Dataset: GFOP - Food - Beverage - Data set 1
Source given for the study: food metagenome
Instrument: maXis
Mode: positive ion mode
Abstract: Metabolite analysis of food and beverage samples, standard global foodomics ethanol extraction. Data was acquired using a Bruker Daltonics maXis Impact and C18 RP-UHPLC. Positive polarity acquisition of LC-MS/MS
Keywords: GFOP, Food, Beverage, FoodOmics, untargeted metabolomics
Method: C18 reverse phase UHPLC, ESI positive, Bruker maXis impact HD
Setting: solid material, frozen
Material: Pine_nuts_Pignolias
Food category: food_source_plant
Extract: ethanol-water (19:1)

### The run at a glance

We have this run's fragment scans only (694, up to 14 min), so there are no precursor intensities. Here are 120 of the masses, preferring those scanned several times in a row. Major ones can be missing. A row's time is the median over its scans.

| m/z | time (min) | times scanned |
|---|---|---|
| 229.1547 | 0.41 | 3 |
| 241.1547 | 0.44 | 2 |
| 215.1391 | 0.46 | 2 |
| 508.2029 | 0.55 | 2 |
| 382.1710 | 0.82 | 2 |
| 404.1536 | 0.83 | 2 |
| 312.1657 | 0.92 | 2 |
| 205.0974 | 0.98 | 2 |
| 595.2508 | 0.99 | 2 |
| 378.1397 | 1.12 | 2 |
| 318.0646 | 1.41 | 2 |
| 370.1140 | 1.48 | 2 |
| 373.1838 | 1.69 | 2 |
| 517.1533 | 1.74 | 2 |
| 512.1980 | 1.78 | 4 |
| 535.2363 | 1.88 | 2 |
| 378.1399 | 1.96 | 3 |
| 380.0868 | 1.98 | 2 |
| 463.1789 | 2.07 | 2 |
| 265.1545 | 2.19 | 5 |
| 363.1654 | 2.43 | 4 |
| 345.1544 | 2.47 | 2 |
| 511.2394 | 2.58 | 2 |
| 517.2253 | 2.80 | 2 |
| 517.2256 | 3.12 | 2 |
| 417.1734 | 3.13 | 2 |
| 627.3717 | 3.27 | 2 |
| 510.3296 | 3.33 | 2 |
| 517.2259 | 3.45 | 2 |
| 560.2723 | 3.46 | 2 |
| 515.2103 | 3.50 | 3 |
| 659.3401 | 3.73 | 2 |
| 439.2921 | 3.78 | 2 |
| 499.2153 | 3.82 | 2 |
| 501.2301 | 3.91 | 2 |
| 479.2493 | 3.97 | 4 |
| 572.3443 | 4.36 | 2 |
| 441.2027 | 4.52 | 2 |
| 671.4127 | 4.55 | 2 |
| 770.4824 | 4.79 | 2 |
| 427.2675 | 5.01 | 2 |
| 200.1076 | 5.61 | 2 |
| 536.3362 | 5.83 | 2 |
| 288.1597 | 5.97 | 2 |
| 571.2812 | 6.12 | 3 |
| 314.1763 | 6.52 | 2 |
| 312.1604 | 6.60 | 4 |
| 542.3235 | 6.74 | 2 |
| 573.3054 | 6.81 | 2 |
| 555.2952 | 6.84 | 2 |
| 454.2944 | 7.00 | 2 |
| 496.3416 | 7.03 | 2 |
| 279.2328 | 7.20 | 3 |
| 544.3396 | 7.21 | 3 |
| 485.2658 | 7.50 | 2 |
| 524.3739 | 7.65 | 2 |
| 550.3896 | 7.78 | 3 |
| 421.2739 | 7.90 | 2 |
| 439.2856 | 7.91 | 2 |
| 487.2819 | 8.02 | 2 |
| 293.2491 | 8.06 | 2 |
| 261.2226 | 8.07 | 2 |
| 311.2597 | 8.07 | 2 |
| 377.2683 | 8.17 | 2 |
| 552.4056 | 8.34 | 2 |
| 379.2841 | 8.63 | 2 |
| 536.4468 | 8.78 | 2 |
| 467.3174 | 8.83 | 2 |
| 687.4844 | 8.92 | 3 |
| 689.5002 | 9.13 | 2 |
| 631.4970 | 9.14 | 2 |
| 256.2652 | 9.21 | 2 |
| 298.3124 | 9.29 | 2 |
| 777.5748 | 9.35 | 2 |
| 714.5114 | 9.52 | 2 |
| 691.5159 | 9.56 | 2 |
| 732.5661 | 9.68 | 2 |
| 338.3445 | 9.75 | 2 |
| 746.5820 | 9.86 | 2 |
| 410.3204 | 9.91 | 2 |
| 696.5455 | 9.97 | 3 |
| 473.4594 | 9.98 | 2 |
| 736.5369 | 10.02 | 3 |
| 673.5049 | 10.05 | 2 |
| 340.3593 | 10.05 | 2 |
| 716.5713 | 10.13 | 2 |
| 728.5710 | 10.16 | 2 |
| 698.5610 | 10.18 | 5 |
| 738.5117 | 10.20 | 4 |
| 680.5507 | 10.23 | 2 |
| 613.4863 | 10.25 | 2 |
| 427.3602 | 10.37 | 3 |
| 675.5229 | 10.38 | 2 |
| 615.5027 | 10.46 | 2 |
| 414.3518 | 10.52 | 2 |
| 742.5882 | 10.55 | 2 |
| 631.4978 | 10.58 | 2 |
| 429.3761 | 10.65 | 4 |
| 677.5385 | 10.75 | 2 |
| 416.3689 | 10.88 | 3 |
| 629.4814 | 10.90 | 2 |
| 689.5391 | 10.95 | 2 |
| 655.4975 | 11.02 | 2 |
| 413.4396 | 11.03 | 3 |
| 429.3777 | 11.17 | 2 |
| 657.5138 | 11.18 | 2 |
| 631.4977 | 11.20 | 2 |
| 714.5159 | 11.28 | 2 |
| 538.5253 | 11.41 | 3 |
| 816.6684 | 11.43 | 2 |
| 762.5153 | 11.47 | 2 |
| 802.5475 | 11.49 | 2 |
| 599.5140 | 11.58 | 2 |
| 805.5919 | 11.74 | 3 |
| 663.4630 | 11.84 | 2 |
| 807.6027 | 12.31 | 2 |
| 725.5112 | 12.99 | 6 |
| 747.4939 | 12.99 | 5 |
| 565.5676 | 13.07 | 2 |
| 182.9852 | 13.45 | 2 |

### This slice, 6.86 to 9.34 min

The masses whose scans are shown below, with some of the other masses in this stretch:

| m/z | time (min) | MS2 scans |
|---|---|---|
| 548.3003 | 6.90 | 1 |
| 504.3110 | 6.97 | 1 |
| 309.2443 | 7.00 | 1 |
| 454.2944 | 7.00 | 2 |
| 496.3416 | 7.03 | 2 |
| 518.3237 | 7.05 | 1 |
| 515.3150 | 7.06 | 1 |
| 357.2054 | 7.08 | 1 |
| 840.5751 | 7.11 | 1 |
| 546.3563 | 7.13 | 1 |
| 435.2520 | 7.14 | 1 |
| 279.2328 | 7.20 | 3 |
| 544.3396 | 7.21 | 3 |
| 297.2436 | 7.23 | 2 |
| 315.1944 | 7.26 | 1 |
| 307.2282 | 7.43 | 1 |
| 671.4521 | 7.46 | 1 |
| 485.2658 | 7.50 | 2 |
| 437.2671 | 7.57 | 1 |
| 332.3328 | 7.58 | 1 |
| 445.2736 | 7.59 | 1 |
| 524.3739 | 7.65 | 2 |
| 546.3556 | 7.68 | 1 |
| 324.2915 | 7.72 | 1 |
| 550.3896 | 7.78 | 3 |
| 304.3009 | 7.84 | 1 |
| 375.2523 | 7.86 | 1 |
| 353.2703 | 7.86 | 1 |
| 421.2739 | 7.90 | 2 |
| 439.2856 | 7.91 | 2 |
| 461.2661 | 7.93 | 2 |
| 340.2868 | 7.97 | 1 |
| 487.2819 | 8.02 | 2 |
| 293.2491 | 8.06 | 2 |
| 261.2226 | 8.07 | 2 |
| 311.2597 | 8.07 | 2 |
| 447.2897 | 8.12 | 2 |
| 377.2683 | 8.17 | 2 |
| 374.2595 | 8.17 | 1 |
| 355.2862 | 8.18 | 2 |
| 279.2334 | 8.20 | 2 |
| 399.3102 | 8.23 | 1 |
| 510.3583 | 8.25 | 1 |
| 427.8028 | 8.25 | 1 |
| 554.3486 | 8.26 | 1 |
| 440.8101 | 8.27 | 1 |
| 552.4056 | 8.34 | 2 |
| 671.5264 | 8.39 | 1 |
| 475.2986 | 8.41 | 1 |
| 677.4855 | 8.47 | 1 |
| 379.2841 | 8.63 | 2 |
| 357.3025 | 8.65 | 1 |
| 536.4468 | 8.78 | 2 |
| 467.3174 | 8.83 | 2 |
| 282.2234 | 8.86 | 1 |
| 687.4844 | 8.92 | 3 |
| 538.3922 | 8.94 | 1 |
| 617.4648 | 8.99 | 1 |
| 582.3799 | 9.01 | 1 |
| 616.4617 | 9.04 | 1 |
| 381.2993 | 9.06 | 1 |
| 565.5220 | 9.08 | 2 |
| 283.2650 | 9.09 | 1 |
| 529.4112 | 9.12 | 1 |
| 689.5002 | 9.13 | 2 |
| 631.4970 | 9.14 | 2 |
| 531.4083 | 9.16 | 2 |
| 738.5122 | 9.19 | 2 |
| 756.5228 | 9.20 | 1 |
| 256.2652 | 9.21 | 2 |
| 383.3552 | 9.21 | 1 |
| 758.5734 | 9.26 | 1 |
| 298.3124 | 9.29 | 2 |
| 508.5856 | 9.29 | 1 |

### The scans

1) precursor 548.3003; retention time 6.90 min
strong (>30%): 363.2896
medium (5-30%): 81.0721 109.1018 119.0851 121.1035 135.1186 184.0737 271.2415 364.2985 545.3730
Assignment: A weak lead: LPS 20:3, C26H46NO9P, [M+H]+. Confidence 0.53.
Peak assignments: 109.1018 = C8H13+ | 119.0851 = C9H11+ | 184.0737 = C5H15NO4P+ | 271.2415 = C20H31+ | 363.2896 = C23H39O3+ | 364.2985 = C19H43NO3P+

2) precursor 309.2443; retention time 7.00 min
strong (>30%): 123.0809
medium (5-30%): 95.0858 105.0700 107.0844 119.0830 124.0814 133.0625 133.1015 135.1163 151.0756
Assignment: Tentative composition C19H33O3+. Confidence 0.65.
Peak assignments: 95.0858 = C7H11+ | 105.0700 = C8H9+ | 123.0809 = C8H11O+ | 133.1015 = C10H13+ | 135.1163 = C10H15+ | 151.0756 = C9H11O2+

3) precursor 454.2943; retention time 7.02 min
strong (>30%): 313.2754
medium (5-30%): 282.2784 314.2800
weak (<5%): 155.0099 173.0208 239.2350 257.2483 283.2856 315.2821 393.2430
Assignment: Lipid: LPE 16:0 (C21H44NO7P, [M+H]+). The spectrum gives chain length, not branching or attachment site.
Peak assignments: 155.0099 = C3H8O5P+ | 282.2784 = C18H36NO+ | 313.2754 = C19H37O3+

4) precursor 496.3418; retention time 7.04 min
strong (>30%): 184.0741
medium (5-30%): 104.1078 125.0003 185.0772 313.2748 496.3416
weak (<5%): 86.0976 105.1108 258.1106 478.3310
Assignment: LPC 16:0, C24H50NO7P, [M+H]+; lysophosphatidylcholine by its class-specific fragments.
Peak assignments: 86.0976 = C5H12N+ | 104.1078 = C5H14NO+ | 125.0003 = C2H6O4P+ | 184.0741 = C5H15NO4P+ | 313.2748 = C19H37O3+ | 478.3310 = C24H49NO6P+ | 496.3416 = C24H51NO7P+ (precursor)

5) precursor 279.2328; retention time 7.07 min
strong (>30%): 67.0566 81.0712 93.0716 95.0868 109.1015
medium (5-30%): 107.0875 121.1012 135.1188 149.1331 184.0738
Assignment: Ion formula C18H31O2+; adduct and structure open. Confidence 1.00.
Peak assignments: 81.0712 = C6H9+ | 95.0868 = C7H11+ | 109.1015 = C8H13+ | 121.1012 = C9H13+ | 149.1331 = C11H17+

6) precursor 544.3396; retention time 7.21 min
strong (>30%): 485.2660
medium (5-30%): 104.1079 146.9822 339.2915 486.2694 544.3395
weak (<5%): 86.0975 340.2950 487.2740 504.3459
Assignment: Likely formula C26H52NO7P ([M+Na]+, ion C26H52NNaO7P+). Confidence 0.99.
Peak assignments: 104.1079 = C5H14NO+ | 146.9822 = C2H5NaO4P+ | 339.2915 = C21H39O3+ | 485.2660 = C23H43NaO7P+ | 544.3395 = C26H52NNaO7P+ (precursor)

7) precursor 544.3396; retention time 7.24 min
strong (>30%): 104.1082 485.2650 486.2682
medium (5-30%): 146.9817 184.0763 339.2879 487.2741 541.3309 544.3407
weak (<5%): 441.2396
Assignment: Likely formula C26H52NO7P ([M+Na]+, ion C26H52NNaO7P+). Confidence 0.98.
Peak assignments: 104.1082 = C5H14NO+ | 146.9817 = C2H5NaO4P+ | 184.0763 = C12H10NO+ | 441.2396 = C21H39NaO6P+ | 485.2650 = C23H43NaO7P+ | 544.3407 = C26H52NNaO7P+ (precursor)

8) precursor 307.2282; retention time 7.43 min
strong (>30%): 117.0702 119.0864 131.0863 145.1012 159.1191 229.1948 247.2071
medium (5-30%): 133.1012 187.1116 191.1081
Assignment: Tentative composition C19H31O3+. Confidence 0.61.
Peak assignments: 117.0702 = C9H9+ | 119.0864 = C9H11+ | 131.0863 = C10H11+ | 133.1012 = C10H13+ | 145.1012 = C11H13+ | 191.1081 = C12H15O2+ | 229.1948 = C17H25+ | 247.2071 = C17H27O+

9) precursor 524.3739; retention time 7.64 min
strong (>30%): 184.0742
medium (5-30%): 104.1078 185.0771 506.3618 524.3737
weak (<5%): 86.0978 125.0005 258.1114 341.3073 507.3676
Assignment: LPC 18:0, C26H54NO7P, [M+H]+; lysophosphatidylcholine by its class-specific fragments.
Peak assignments: 104.1078 = C5H14NO+ | 125.0005 = C2H6O4P+ | 184.0742 = C5H15NO4P+ | 341.3073 = C21H41O3+ | 506.3618 = C26H53NO6P+ | 524.3737 = C26H55NO7P+ (precursor)

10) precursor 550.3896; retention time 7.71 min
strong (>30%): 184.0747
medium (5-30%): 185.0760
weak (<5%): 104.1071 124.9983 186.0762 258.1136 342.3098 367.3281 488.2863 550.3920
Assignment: Lipid LPC 20:1 (C28H56NO7P, [M+H]+); chains and positions are not fixed. Confidence 0.98.
Peak assignments: 184.0747 = C5H15NO4P+ | 550.3920 = C28H57NO7P+ (precursor)

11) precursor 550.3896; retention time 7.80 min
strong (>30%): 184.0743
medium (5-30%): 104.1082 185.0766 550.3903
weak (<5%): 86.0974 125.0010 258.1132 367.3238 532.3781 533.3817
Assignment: Level 3: LPC 20:1 | C28H56NO7P | [M+H]+.
Peak assignments: 104.1082 = C5H14NO+ | 125.0010 = C2H6O4P+ | 184.0743 = C5H15NO4P+ | 532.3781 = C28H55NO6P+ | 550.3903 = C28H57NO7P+ (precursor)

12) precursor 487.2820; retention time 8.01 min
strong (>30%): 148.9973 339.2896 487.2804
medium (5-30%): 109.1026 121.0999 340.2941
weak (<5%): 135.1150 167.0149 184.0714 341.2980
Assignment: Likely formula C23H45O7P ([M+Na]+, ion C23H45NaO7P+). Confidence 0.94.
Structure candidates for C23H45O7P [M+Na]+, most likely first: CCCCCCCCC=CCCCCCCCC(=O)OCC(O)COP(=O)(O)OCC (45%) | CCCCCCCCC=CCCCCCCCC(=O)OCC(O)COP(=O)(OC)OC (25%) | not listed (30%)
Peak assignments: 109.1026 = C8H13+ | 148.9973 = C2H7NaO4P+ | 487.2804 = C23H45NaO7P+ (precursor)

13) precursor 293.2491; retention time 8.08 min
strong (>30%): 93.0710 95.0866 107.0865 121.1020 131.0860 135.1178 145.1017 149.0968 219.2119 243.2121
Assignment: Ion formula C19H33O2+; adduct and structure open. Confidence 1.00.
Peak assignments: 93.0710 = C7H9+ | 95.0866 = C7H11+ | 107.0865 = C8H11+ | 121.1020 = C9H13+ | 131.0860 = C10H11+ | 135.1178 = C10H15+ | 145.1017 = C11H13+ | 149.0968 = C10H13O+ | 219.2119 = C16H27+ | 243.2121 = C18H27+

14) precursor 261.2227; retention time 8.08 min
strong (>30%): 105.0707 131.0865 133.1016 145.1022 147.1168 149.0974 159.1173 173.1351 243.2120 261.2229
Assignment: Ion formula C18H29O+; adduct and structure open. Confidence 1.00.
Peak assignments: 105.0707 = C8H9+ | 131.0865 = C10H11+ | 133.1016 = C10H13+ | 145.1022 = C11H13+ | 147.1168 = C11H15+ | 149.0974 = C10H13O+ | 159.1173 = C12H15+ | 243.2120 = C18H27+ | 261.2229 = C18H29O+ (precursor)

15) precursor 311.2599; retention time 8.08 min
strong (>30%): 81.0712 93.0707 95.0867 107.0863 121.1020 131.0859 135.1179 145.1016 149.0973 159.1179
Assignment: Ion formula C19H35O3+; adduct and structure open. Confidence 1.00.
Peak assignments: 81.0712 = C6H9+ | 93.0707 = C7H9+ | 95.0867 = C7H11+ | 107.0863 = C8H11+ | 121.1020 = C9H13+ | 131.0859 = C10H11+ | 135.1179 = C10H15+ | 145.1016 = C11H13+ | 149.0973 = C10H13O+ | 159.1179 = C12H15+

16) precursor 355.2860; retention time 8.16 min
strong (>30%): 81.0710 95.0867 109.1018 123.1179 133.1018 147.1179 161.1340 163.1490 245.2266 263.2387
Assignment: Likely formula C21H38O4 ([M+H]+, ion C21H39O4+). Confidence 0.95.
Peak assignments: 81.0710 = C6H9+ | 95.0867 = C7H11+ | 109.1018 = C8H13+ | 123.1179 = C9H15+ | 133.1018 = C10H13+ | 147.1179 = C11H15+ | 161.1340 = C12H17+ | 163.1490 = C12H19+ | 245.2266 = C18H29+ | 263.2387 = C18H31O+

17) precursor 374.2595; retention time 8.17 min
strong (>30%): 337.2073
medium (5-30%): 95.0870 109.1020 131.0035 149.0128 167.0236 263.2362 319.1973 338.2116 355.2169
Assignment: Low-mass fragments fit 109.1020 C8H13+, 95.0870 C7H11+.

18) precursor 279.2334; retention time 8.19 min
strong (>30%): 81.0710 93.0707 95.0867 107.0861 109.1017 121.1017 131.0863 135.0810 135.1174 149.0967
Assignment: Ion formula C18H31O2+; adduct and structure open. Confidence 1.00.
Peak assignments: 81.0710 = C6H9+ | 93.0707 = C7H9+ | 95.0867 = C7H11+ | 107.0861 = C8H11+ | 109.1017 = C8H13+ | 121.1017 = C9H13+ | 131.0863 = C10H11+ | 135.0810 = C9H11O+ | 135.1174 = C10H15+ | 149.0967 = C10H13O+

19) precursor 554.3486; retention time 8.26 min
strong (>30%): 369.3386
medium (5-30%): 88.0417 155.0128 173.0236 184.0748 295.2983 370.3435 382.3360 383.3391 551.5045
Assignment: Probably LPS 20:0, C26H52NO9P, as [M+H]+. Confidence 0.77.
Peak assignments: 295.2983 = C20H39O+ | 369.3386 = C23H45O3+

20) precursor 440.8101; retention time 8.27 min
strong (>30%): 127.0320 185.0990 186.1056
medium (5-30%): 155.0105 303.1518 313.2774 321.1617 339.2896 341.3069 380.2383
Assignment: Not annotated.

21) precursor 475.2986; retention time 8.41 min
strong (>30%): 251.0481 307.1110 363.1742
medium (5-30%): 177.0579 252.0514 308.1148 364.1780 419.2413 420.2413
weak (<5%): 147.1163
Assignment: Likely formula C28H43O4P ([M+H]+, ion C28H44O4P+). Confidence 0.90.
Peak assignments: 307.1110 = C16H20O4P+ | 363.1742 = C20H28O4P+

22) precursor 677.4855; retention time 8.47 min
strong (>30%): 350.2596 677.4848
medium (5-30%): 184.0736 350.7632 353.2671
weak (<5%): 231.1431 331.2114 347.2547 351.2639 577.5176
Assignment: Tentative composition C34H70NaO11+. Another ion of the same compound would help confirm this. Confidence 0.60.

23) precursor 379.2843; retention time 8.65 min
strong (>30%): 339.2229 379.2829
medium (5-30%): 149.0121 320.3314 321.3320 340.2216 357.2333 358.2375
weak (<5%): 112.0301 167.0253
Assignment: Ion formula C21H40NaO4+; adduct and structure open. Another ion of the same compound would help confirm this. Some main peaks are unassigned, so the spectrum may be mixed.

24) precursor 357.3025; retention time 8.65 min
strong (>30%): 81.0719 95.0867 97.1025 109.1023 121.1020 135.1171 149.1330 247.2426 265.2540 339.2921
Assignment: [M+H]+ of MG 18:1, C21H40O4; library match, given at the level the spectrum supports.
Peak assignments: 95.0867 = C7H11+ | 97.1025 = C7H13+ | 109.1023 = C8H13+ | 121.1020 = C9H13+ | 135.1171 = C10H15+ | 149.1330 = C11H17+ | 247.2426 = C18H31+ | 265.2540 = C18H33O+ | 339.2921 = C21H39O3+

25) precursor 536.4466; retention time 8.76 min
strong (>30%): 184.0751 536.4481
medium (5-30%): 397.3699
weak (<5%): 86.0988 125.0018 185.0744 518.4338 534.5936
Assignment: Tentative composition C29H63NO5P+.

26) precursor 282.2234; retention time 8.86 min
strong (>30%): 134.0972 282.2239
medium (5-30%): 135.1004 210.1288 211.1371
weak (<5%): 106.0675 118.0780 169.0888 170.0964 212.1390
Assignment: Tentatively N-phenyl-4-(2,4,4-trimethylpentan-2-yl)aniline, CC(C)(C)CC(C)(C)c1ccc(Nc2ccccc2)cc1 (C20H27N, [M+H]+). Confidence 0.58.
Structure candidates for C20H27N [M+H]+, most likely first: N-phenyl-4-(2,4,4-trimethylpentan-2-yl)aniline, CC(C)(C)CC(C)(C)c1ccc(Nc2ccccc2)cc1 (58%) | DBDPA, CC(C)(C)c1ccc(Nc2ccc(C(C)(C)C)cc2)cc1 (10%) | 4-(2-methylheptan-2-yl)-N-phenylaniline, CCCCCC(C)(C)c1ccc(Nc2ccccc2)cc1 (6%) | not listed (26%)
Peak assignments: 134.0972 = C9H12N+ | 210.1288 = C15H16N+ | 211.1371 = C15H17N+• | 282.2239 = C20H28N+ (precursor)

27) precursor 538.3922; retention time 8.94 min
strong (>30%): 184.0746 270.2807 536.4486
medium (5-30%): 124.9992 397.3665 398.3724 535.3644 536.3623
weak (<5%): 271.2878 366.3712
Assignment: Tentative composition C27H57NO7P+. A better scan would help confirm this. Confidence 0.71.
Peak assignments: 124.9992 = C2H6O4P+ | 184.0746 = C5H15NO4P+ | 270.2807 = C17H36NO+ | 366.3712 = C24H48NO+ | 397.3665 = C25H49O3+

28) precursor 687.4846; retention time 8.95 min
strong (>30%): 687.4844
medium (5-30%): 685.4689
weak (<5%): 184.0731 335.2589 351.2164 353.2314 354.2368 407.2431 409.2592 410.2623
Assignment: Tentative composition C39H68NaO8+.

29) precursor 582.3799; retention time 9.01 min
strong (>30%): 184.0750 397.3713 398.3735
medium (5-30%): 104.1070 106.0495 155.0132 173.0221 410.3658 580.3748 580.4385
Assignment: A weak lead: LPS 22:0, C28H56NO9P, [M+H]+. Confidence 0.70.
Peak assignments: 104.1070 = C5H14NO+ | 106.0495 = C3H8NO3+ | 173.0221 = C3H10O6P+ | 397.3713 = C25H49O3+ | 410.3658 = C25H48NO3+

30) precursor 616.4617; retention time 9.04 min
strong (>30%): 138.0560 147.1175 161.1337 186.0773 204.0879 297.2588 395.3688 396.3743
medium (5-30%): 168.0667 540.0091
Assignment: Likely formula C37H61NO6 ([M+H]+, ion C37H62NO6+). A better scan would help confirm this. Confidence 0.73.
Structure candidates for C37H61NO6 [M+H]+, most likely first: CCC(C=CC(C)C1CCC2C3CC=C4CC(OC5OC(CO)C(O)C(O)C5NC(C)=O)CCC4(C)C3CCC12C)C(C)C (in silico) (15%) | not listed (85%)
Peak assignments: 138.0560 = C7H8NO2+ | 147.1175 = C11H15+ | 161.1337 = C12H17+ | 168.0667 = C8H10NO3+ | 186.0773 = C8H12NO4+ | 204.0879 = C8H14NO5+ | 297.2588 = C22H33+ | 395.3688 = C29H47+

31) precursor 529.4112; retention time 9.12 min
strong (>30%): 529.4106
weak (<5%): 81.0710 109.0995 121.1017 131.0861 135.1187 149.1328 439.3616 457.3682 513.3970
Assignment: Low-mass fragments fit 149.1328 C11H17+, 131.0861 C10H11+, 121.1017 C9H13+, 81.0710 C6H9+.

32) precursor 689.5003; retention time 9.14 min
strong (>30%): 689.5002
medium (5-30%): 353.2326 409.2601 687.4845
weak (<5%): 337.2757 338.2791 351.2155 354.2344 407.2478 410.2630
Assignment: Tentative composition C39H70NaO8+. Confidence 0.66.
Peak assignments: 337.2757 = C21H37O3+ | 689.5002 = C39H70NaO8+ (precursor)

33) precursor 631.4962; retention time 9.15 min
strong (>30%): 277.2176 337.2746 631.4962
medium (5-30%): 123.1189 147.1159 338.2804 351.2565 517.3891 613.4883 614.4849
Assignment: Tentative composition C39H67O6+.
Peak assignments: 277.2176 = C18H29O2+ | 337.2746 = C21H37O3+ | 351.2565 = C21H35O4+ | 517.3891 = C32H53O5+ | 613.4883 = C39H65O5+ | 631.4962 = C39H67O6+ (precursor)

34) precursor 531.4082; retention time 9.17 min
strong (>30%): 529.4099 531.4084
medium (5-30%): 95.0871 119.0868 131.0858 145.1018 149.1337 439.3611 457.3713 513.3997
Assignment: Tentative composition C33H55O5+. A better scan would help confirm this. Confidence 0.66.
Peak assignments: 119.0868 = C9H11+ | 131.0858 = C10H11+ | 145.1018 = C11H13+ | 149.1337 = C11H17+ | 439.3611 = C30H47O2+ | 457.3713 = C30H49O3+ | 531.4084 = C33H55O5+ (precursor)

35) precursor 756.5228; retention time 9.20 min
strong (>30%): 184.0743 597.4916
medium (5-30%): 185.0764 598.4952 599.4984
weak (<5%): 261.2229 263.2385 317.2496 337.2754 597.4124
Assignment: A weak lead: PE 36:4;O, C41H74NO9P, [M+H]+. Confidence 0.61.
Peak assignments: 184.0743 = C5H15NO4P+

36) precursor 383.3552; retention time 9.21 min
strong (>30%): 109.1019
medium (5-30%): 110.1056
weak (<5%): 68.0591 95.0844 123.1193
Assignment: Likely formula C24H46O3 ([M+H]+, ion C24H47O3+). Confidence 0.81.
Peak assignments: 109.1019 = C8H13+

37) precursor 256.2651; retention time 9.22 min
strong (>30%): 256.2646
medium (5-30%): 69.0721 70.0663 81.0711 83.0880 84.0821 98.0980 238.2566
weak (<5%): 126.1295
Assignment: Ion formula C16H34NO+; adduct and structure open. A better scan would help confirm this.

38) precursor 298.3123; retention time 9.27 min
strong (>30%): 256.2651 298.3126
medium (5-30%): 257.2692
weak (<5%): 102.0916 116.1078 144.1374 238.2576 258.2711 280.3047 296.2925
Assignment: Likely formula C19H39NO ([M+H]+, ion C19H40NO+). Confidence 0.98.
Structure candidates for C19H39NO [M+H]+, most likely first: Hexadecanoic acid propylamide, CCCCCCCCCCCCCCCC(=O)NCCC (15%) | Palmitoylisopropylamide, CCCCCCCCCCCCCCCC(=O)NC(C)C (9%) | not listed (76%)
Peak assignments: 102.0916 = C5H12NO+ | 116.1078 = C6H14NO+ | 256.2651 = C16H34NO+ | 298.3126 = C19H40NO+ (precursor)

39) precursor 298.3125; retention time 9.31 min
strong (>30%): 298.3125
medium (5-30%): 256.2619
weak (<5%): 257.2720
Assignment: Ion formula C19H40NO+; adduct and structure open. A better scan would help confirm this.

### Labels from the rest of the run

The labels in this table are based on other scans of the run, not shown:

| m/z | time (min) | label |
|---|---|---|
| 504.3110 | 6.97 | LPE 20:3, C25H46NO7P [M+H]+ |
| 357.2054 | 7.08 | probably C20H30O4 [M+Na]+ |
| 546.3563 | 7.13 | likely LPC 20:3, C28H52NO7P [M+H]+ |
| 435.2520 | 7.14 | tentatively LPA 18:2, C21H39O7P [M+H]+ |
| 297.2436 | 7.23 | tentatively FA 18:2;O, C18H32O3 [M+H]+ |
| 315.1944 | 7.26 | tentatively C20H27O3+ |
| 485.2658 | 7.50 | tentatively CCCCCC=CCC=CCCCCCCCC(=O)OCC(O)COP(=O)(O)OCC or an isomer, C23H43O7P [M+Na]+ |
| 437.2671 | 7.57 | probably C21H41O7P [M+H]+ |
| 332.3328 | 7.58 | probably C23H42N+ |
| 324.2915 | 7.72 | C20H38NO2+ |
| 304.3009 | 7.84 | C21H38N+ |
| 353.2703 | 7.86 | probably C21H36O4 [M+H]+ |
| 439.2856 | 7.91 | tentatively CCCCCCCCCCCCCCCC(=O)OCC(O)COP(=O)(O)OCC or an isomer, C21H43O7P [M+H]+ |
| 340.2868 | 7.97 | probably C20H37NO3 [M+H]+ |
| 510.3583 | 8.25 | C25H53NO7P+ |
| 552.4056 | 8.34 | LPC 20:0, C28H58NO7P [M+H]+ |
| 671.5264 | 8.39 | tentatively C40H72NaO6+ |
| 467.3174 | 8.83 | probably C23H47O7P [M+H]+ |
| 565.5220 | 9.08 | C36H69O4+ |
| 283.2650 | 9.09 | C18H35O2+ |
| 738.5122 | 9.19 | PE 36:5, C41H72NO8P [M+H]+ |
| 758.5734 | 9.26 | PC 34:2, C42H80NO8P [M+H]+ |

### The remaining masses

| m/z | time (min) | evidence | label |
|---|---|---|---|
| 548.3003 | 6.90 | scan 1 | tentatively LPS 20:3, C26H46NO9P [M+H]+ |
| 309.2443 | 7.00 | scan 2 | tentatively C19H33O3+ |
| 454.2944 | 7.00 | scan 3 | LPE 16:0, C21H44NO7P [M+H]+ |
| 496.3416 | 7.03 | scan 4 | LPC 16:0, C24H50NO7P [M+H]+ |
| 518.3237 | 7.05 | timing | probably [M+Na]+ of the molecule that gives 496.3416 (LPC 16:0) |
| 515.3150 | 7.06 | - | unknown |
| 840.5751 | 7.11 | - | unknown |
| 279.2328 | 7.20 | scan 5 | C18H31O2+ |
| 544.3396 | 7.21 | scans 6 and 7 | probably C26H52NO7P [M+Na]+ |
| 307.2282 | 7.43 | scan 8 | tentatively C19H31O3+ |
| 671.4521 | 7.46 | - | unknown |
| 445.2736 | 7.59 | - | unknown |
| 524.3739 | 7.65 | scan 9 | LPC 18:0, C26H54NO7P [M+H]+ |
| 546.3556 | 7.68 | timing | probably [M+Na]+ of the molecule that gives 524.3739 (LPC 18:0) |
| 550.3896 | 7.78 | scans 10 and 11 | LPC 20:1, C28H56NO7P [M+H]+ |
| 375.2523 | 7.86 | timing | probably [M+Na]+ of the molecule that gives 353.2703 (C21H36O4) |
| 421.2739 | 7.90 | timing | probably [M+H-H2O]+ of the molecule that gives 439.2856 (tentatively CCCCCCCCCCCCCCCC(=O)OCC(O)COP(=O)(O)OCC or an isomer) |
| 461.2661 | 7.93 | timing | probably [M+Na]+ of the molecule that gives 439.2856 (tentatively CCCCCCCCCCCCCCCC(=O)OCC(O)COP(=O)(O)OCC or an isomer) |
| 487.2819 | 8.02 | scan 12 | probably C23H45O7P [M+Na]+ |
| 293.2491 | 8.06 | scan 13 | C19H33O2+ |
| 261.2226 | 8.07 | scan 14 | C18H29O+ |
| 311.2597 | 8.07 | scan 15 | C19H35O3+ |
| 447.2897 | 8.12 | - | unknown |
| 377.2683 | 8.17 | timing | probably [M+Na]+ of the molecule that gives 355.2862 (C21H38O4) |
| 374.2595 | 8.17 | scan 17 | unknown |
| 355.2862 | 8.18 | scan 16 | probably C21H38O4 [M+H]+ |
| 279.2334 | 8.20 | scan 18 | C18H31O2+ |
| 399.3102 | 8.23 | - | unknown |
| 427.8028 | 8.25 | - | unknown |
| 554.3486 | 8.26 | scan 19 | likely LPS 20:0, C26H52NO9P [M+H]+ |
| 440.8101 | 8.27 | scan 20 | unknown |
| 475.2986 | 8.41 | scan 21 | probably C28H43O4P [M+H]+ |
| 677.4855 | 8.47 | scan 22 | tentatively C34H70NaO11+ |
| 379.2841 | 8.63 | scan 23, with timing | probably [M+Na]+ of the molecule that gives 357.3025 (putatively MG 18:1) |
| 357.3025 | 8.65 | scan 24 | putatively MG 18:1, C21H40O4 [M+H]+ |
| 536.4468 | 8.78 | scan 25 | tentatively C29H63NO5P+ |
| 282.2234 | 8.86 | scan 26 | tentatively N-phenyl-4-(2,4,4-trimethylpentan-2-yl)aniline, C20H27N [M+H]+, usually a lab contaminant |
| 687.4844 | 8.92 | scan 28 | tentatively C39H68NaO8+ |
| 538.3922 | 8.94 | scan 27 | tentatively C27H57NO7P+ |
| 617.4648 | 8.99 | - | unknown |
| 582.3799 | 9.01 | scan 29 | tentatively LPS 22:0, C28H56NO9P [M+H]+ |
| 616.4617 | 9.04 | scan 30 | probably C37H61NO6 [M+H]+ |
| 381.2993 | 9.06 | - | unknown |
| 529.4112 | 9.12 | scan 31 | unknown |
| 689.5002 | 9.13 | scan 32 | tentatively C39H70NaO8+ |
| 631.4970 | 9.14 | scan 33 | tentatively C39H67O6+ |
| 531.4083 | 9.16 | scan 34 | tentatively C33H55O5+ |
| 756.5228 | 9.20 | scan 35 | tentatively PE 36:4;O, C41H74NO9P [M+H]+ |
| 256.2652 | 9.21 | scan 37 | probably C16H34NO+ |
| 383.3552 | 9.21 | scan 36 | probably C24H46O3 [M+H]+ |
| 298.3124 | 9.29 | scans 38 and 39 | probably C19H39NO [M+H]+ |
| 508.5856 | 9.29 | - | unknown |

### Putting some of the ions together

- At 7.03 min, 2 masses probably come from one molecule, LPC 16:0 (C24H50NO7P): 496.3416 [M+H]+ and 518.3237 [M+Na]+.
- At 7.65 min, 2 masses probably come from one molecule, LPC 18:0 (C26H54NO7P): 524.3739 [M+H]+ and 546.3556 [M+Na]+.
- At 7.86 min, 2 masses probably come from one molecule, C21H36O4: 353.2703 [M+H]+ and 375.2523 [M+Na]+.
- At 7.91 min, 3 masses probably come from one molecule, tentatively CCCCCCCCCCCCCCCC(=O)OCC(O)COP(=O)(O)OCC or an isomer (C21H43O7P): 439.2856 [M+H]+, 461.2661 [M+Na]+ and 421.2739 [M+H-H2O]+.
- At 8.18 min, 2 masses probably come from one molecule, C21H38O4: 355.2862 [M+H]+ and 377.2683 [M+Na]+.
- At 8.65 min, 2 masses probably come from one molecule, putatively MG 18:1 (C21H40O4): 357.3025 [M+H]+ and 379.2841 [M+Na]+.